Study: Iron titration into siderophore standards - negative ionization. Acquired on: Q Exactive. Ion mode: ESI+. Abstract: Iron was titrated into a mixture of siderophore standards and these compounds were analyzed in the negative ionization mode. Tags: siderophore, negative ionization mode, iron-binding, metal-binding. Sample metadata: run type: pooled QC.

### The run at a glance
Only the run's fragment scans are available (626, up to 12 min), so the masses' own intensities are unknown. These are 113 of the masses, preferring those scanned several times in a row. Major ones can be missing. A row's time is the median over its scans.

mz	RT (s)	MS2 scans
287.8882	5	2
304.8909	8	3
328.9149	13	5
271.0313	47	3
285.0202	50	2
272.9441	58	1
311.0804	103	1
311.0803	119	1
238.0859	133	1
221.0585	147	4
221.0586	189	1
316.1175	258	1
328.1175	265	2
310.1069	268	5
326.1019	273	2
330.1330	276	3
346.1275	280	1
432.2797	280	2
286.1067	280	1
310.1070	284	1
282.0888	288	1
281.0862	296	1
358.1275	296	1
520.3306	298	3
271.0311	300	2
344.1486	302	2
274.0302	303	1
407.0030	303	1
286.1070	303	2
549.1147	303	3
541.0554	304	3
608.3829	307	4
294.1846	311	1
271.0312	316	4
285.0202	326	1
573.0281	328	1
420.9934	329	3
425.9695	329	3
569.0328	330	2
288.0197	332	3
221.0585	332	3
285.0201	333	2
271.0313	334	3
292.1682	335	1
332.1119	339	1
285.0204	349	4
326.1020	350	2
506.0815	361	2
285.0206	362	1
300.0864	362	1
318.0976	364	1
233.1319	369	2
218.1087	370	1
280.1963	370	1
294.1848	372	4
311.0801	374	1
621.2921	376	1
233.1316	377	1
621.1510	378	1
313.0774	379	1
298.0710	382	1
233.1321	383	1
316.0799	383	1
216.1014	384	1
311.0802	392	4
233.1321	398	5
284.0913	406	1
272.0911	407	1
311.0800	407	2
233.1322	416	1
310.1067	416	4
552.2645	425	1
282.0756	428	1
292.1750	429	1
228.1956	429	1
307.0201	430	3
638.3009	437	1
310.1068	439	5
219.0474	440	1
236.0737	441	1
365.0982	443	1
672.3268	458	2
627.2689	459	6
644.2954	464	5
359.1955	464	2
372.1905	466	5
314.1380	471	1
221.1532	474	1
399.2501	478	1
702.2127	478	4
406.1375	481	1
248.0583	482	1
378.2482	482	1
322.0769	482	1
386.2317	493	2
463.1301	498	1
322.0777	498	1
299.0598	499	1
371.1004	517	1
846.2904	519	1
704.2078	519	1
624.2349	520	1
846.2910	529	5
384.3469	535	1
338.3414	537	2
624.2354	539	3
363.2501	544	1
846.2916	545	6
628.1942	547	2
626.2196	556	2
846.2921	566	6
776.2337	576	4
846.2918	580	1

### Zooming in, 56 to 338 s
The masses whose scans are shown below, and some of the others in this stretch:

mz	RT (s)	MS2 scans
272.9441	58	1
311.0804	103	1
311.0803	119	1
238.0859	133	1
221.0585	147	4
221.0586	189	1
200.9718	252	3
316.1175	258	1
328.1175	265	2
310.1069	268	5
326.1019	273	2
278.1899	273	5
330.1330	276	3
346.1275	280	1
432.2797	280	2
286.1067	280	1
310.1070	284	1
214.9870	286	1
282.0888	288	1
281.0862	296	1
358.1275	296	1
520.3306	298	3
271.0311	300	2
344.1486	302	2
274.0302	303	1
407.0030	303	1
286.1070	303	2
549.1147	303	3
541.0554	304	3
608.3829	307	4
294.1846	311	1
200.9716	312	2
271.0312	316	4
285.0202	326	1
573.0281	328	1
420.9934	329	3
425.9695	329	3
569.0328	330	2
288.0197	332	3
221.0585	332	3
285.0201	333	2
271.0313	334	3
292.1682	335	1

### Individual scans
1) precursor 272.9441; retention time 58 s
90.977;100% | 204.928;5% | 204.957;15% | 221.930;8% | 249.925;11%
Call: Likely inorganic or metal-containing ion. Estimated probability 0.80.

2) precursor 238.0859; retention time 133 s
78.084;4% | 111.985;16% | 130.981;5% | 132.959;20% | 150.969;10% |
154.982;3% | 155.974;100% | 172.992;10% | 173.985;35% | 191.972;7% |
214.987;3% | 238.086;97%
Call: Likely inorganic or metal-containing ion. Estimated probability 0.80.

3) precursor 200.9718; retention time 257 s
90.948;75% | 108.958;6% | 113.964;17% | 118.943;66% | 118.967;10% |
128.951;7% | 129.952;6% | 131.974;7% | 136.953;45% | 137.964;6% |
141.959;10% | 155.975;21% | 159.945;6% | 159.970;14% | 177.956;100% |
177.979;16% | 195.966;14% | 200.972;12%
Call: Likely inorganic or metal-containing ion. Estimated probability 0.80.

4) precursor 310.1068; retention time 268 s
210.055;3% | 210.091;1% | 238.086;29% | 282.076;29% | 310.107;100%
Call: Tentative composition C18H16NO4+. Estimated probability 0.58.
Fragment ions:
- 310.107: precursor
- 282.076: C16H12NO4+ loss of C2H4
- 238.086: C15H12NO2+ loss of C3H4O2
- 210.091: C14H12NO+
- 210.055: C13H8NO2+

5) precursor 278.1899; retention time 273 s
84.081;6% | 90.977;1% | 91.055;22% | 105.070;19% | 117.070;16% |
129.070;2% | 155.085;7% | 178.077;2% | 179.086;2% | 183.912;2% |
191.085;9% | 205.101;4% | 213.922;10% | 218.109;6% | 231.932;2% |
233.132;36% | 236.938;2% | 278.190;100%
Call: Ion formula C20H24N+; adduct and structure open. Estimated probability 1.00. Class: Dibenzocycloheptenes.
Fragment ions:
- 278.190: precursor
- 233.132: C18H17+ loss of C2H7N
- 218.109: C17H14+•
- 205.101: C16H13+ loss of C4H11N
- 191.085: C15H11+ loss of C5H13N
- 179.086: C14H11+ loss of C6H13N
- 155.085: C12H11+
- 129.070: C10H9+
- 117.070: C9H9+
- 105.070: C8H9+
- 91.055: C7H7+
- 84.081: C5H10N+

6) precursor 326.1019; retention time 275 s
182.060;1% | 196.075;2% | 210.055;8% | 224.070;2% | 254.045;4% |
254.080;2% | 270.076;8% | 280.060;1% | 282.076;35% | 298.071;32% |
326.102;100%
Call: Ion formula C18H16NO5+; adduct and structure open. Estimated probability 0.95.
Fragment ions:
- 326.102: precursor
- 298.071: C16H12NO5+ loss of C2H4
- 282.076: C16H12NO4+ loss of C2H4O
- 280.060: C16H10NO4+ loss of C2H6O
- 270.076: C15H12NO4+ loss of C3H4O
- 254.045: C14H8NO4+ loss of C4H8O
- 224.070: C14H10NO2+
- 210.055: C13H8NO2+
- 196.075: C13H10NO+

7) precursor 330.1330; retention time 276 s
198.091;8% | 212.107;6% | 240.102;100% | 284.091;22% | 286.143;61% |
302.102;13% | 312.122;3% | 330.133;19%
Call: Likely formula C18H19NO5 ([M+H]+, ion C18H20NO5+). Estimated probability 0.73.
Fragment ions:
- 330.133: precursor
- 302.102: C16H16NO5+ loss of C2H4
- 286.143: C17H20NO3+ loss of CO2
- 284.091: C16H14NO4+ loss of C2H6O
- 240.102: C15H14NO2+ loss of C3H6O3
- 212.107: C14H14NO+
- 198.091: C13H12NO+

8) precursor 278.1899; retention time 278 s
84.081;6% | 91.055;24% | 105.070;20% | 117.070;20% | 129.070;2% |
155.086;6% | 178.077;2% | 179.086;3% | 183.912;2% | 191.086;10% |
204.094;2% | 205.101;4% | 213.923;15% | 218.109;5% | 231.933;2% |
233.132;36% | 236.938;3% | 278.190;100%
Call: Ion formula C20H24N+; adduct and structure open. Estimated probability 1.00. Class: Dibenzocycloheptenes.
Fragment ions:
- 278.190: precursor
- 233.132: C18H17+ loss of C2H7N
- 218.109: C17H14+•
- 205.101: C16H13+ loss of C4H11N
- 191.086: C15H11+ loss of C5H13N
- 179.086: C14H11+ loss of C6H13N
- 155.086: C12H11+
- 129.070: C10H9+
- 117.070: C9H9+
- 105.070: C8H9+
- 91.055: C7H7+
- 84.081: C5H10N+

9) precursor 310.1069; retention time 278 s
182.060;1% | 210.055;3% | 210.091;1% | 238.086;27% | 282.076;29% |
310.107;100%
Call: Tentative composition C18H16NO4+. Estimated probability 0.58.
Fragment ions:
- 310.107: precursor
- 282.076: C16H12NO4+ loss of C2H4
- 238.086: C15H12NO2+ loss of C3H4O2
- 210.055: C13H8NO2+

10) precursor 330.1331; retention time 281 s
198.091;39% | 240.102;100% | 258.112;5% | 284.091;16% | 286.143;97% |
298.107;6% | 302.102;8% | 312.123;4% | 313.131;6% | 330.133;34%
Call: Likely formula C18H19NO5 ([M+H]+, ion C18H20NO5+). Estimated probability 0.73.
Fragment ions:
- 330.133: precursor
- 302.102: C16H16NO5+ loss of C2H4
- 298.107: C17H16NO4+ loss of CH4O
- 286.143: C17H20NO3+ loss of CO2
- 284.091: C16H14NO4+ loss of C2H6O
- 258.112: C15H16NO3+ loss of C3H4O2
- 240.102: C15H14NO2+ loss of C3H6O3
- 198.091: C13H12NO+

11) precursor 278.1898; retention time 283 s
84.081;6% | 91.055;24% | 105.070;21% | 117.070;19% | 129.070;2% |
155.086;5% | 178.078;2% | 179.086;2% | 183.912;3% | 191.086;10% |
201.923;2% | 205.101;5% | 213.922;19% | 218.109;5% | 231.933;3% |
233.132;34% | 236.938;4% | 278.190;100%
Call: Ion formula C20H24N+; adduct and structure open. Estimated probability 1.00. Class: Dibenzocycloheptenes.
Fragment ions:
- 278.190: precursor
- 233.132: C18H17+ loss of C2H7N
- 218.109: C17H14+•
- 205.101: C16H13+ loss of C4H11N
- 191.086: C15H11+ loss of C5H13N
- 179.086: C14H11+ loss of C6H13N
- 155.086: C12H11+
- 129.070: C10H9+
- 117.070: C9H9+
- 105.070: C8H9+
- 91.055: C7H7+
- 84.081: C5H10N+

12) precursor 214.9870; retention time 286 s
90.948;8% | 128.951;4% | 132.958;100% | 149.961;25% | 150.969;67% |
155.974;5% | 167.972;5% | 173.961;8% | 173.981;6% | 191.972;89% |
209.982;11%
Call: Likely inorganic or metal-containing ion. Estimated probability 0.80.

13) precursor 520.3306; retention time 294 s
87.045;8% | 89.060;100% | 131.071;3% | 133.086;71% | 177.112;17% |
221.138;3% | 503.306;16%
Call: undecaethylene glycol, C22H46O12, [M+NH4]+, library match (level 2). SMILES OCCOCCOCCOCCOCCOCCOCCOCCOCCOCCOCCO.
Fragment ions:
- 503.306: C22H47O12+ loss of NH3
- 221.138: C10H21O5+
- 177.112: C8H17O4+
- 133.086: C6H13O3+
- 131.071: C6H11O3+
- 89.060: C4H9O2+
- 87.045: C4H7O2+

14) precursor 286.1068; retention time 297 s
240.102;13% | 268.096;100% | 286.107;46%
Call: Likely formula C16H15NO4 ([M+H]+, ion C16H16NO4+). Estimated probability 0.97.
Structure candidates for C16H15NO4 [M+H]+, most likely first:
- Coumarin 343, O=C(O)c1cc2cc3c4c(c2oc1=O)CCCN4CCC3: 0.50
- other: 0.50
Fragment ions:
- 286.107: precursor
- 268.096: C16H14NO3+ loss of H2O
- 240.102: C15H14NO2+ loss of CH2O2

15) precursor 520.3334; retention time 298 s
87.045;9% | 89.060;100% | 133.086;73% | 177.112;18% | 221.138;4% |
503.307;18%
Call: Neutral formula C22H46O12 ([M+NH4]+); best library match undecaethylene glycol, SMILES OCCOCCOCCOCCOCCOCCOCCOCCOCCOCCOCCO. (Organic oxygen compounds > Organooxygen compounds).
Fragment ions:
- 503.307: C22H47O12+ loss of NH3
- 221.138: C10H21O5+
- 177.112: C8H17O4+
- 133.086: C6H13O3+
- 89.060: C4H9O2+
- 87.045: C4H7O2+

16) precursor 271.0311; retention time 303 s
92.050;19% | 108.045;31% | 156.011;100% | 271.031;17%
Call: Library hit: sulfamethizole; C9H10N4O2S2; [M+H]+; Cc1nnc(NS(=O)(=O)c2ccc(N)cc2)s1. (Benzenoids / Benzene and substituted derivatives).
Fragment ions:
- 271.031: precursor
- 156.011: C6H6NO2S+
- 108.045: C6H6NO+
- 92.050: C6H6N+

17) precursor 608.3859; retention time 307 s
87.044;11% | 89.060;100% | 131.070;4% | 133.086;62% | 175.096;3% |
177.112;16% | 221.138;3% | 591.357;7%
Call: Tentative: HO-PEG13-OH (C26H54O14, [M+NH4]+), C(COCCOCCOCCOCCOCCOCCOCCO)OCCOCCOCCOCCOCCO, or a close isomer.
Fragment ions:
- 221.138: C10H21O5+
- 177.112: C8H17O4+
- 133.086: C6H13O3+
- 89.060: C4H9O2+
- 87.044: C4H7O2+

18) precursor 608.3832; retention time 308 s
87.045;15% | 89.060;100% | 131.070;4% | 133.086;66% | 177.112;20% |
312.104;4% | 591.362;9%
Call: [M+NH4]+ of C26H54O14. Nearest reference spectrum HO-PEG13-OH, OCCOCCOCCOCCOCCOCCOCCOCCOCCOCCOCCOCCOCCO; the fit is partial, so an isomer is as likely.
Fragment ions:
- 177.112: C8H17O4+
- 133.086: C6H13O3+
- 89.060: C4H9O2+
- 87.045: C4H7O2+

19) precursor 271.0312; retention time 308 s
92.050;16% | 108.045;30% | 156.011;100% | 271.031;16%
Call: Level 2: sulfamethizole | C9H10N4O2S2 | [M+H]+ | Cc1nnc(NS(=O)(=O)c2ccc(N)cc2)s1. Belongs to Benzene and substituted derivatives.
Fragment ions:
- 271.031: precursor
- 156.011: C6H6NO2S+
- 108.045: C6H6NO+
- 92.050: C6H6N+

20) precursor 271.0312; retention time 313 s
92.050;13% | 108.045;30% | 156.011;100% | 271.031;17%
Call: C9H10N4O2S2, seen as [M+H]+. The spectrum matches sulfamethizole, Cc1nnc(NS(=O)(=O)c2ccc(N)cc2)s1 (MSI level 2).
Fragment ions:
- 271.031: precursor
- 156.011: C6H6NO2S+
- 108.045: C6H6NO+
- 92.050: C6H6N+

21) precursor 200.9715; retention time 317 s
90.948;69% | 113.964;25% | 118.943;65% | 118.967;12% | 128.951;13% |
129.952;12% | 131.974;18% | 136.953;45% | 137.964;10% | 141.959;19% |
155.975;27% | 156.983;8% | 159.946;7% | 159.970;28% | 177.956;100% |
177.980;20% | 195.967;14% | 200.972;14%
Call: Likely inorganic or metal-containing ion. Estimated probability 0.80.

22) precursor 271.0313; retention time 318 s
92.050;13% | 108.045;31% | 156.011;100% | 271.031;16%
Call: sulfamethizole, C9H10N4O2S2, [M+H]+, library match (level 2). SMILES S(=O)(=O)(Nc1nnc(C)s1)c1ccc(N)cc1. (Benzenoids > Benzene and substituted derivatives).
Fragment ions:
- 271.031: precursor
- 156.011: C6H6NO2S+
- 108.045: C6H6NO+
- 92.050: C6H6N+

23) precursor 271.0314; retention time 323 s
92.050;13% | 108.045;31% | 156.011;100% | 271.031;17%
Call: Level 2: sulfamethizole | C9H10N4O2S2 | [M+H]+ | Cc1nnc(NS(=O)(=O)c2ccc(N)cc2)s1. Class: Benzenoids > Benzene and substituted derivatives.
Fragment ions:
- 271.031: precursor
- 156.011: C6H6NO2S+
- 108.045: C6H6NO+
- 92.050: C6H6N+

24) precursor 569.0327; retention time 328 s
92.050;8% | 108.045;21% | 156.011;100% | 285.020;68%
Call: Ion formula C20H19Cl2N8O4S2+; adduct and structure open. Estimated probability 1.00. Class: Benzene and substituted derivatives.
Fragment ions:
- 108.045: C6H6NO+
- 92.050: C6H6N+

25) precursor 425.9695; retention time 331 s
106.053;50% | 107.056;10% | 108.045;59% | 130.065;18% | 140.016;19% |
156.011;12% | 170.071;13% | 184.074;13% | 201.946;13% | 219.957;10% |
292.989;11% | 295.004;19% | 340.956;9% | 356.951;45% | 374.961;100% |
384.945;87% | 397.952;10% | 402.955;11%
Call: Unassigned.

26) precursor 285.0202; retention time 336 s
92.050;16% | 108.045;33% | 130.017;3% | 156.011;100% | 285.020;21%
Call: Level 2: Sulfachloropyridazine | C10H9ClN4O2S | [M+H]+ | Nc1ccc(S(=O)(=O)Nc2ccc(Cl)nn2)cc1. Belongs to Benzenoids > Benzene and substituted derivatives.
Fragment ions:
- 285.020: precursor
- 156.011: C6H6NO2S+
- 130.017: C4H5ClN3+
- 108.045: C6H6NO+
- 92.050: C6H6N+

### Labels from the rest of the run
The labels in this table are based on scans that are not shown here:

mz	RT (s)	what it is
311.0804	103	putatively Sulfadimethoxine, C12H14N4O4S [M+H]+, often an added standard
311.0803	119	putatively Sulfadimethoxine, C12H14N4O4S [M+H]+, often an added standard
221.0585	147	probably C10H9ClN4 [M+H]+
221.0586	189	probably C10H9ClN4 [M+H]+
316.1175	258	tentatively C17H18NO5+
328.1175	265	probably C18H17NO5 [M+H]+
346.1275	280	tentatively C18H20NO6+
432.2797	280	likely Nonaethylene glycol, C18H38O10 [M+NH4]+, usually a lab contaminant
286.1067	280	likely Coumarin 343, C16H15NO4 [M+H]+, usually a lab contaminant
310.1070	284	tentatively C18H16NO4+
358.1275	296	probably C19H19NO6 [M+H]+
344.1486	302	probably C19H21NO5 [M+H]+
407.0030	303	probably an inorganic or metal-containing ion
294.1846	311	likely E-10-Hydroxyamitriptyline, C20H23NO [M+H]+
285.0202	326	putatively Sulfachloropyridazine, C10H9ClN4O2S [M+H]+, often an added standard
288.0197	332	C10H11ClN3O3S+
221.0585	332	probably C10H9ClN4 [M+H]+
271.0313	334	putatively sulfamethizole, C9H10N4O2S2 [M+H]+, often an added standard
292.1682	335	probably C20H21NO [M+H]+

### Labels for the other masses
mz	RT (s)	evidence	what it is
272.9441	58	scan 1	probably an inorganic or metal-containing ion
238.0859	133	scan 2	probably an inorganic or metal-containing ion
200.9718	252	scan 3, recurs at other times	probably an inorganic or metal-containing ion (perhaps background, or a peak's tail)
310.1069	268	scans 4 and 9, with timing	probably [M+H-H2O]+ of the molecule that gives 328.1175 (C18H17NO5)
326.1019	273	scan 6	C18H16NO5+
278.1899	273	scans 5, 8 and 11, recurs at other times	C20H24N+ (perhaps background, or a peak's tail)
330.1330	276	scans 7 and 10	probably C18H19NO5 [M+H]+
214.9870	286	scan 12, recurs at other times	probably an inorganic or metal-containing ion (perhaps background, or a peak's tail)
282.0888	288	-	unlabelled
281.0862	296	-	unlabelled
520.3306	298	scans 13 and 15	putatively undecaethylene glycol, C22H46O12 [M+NH4]+, usually a lab contaminant
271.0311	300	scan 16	putatively sulfamethizole, C9H10N4O2S2 [M+H]+, often an added standard
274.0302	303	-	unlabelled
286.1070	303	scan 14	probably C16H15NO4 [M+H]+
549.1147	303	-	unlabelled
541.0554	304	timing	probably [2M+H]+ of the molecule that gives 271.0311 (putatively sulfamethizole), often an added standard
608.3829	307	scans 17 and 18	tentatively HO-PEG13-OH or an isomer, C26H54O14 [M+NH4]+, usually a lab contaminant
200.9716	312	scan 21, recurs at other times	probably an inorganic or metal-containing ion (perhaps background, or a peak's tail)
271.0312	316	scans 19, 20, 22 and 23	putatively sulfamethizole, C9H10N4O2S2 [M+H]+, often an added standard
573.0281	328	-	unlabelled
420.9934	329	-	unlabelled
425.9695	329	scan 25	unlabelled
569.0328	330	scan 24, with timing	probably [2M+H]+ of the molecule that gives 285.0201 (putatively Sulfachloropyridazine), often an added standard
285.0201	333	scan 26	putatively Sulfachloropyridazine, C10H9ClN4O2S [M+H]+, often an added standard

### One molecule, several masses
- At 265 s, 2 masses probably come from one molecule, C18H17NO5: 328.1175 [M+H]+ and 310.1069 [M+H-H2O]+.
- At 300 s, 2 masses probably come from one molecule, putatively sulfamethizole (C9H10N4O2S2), often an added standard: 271.0311 [M+H]+ and 541.0554 [2M+H]+.
- At 333 s, 2 masses probably come from one molecule, putatively Sulfachloropyridazine (C10H9ClN4O2S), often an added standard: 285.0201 [M+H]+ and 569.0328 [2M+H]+.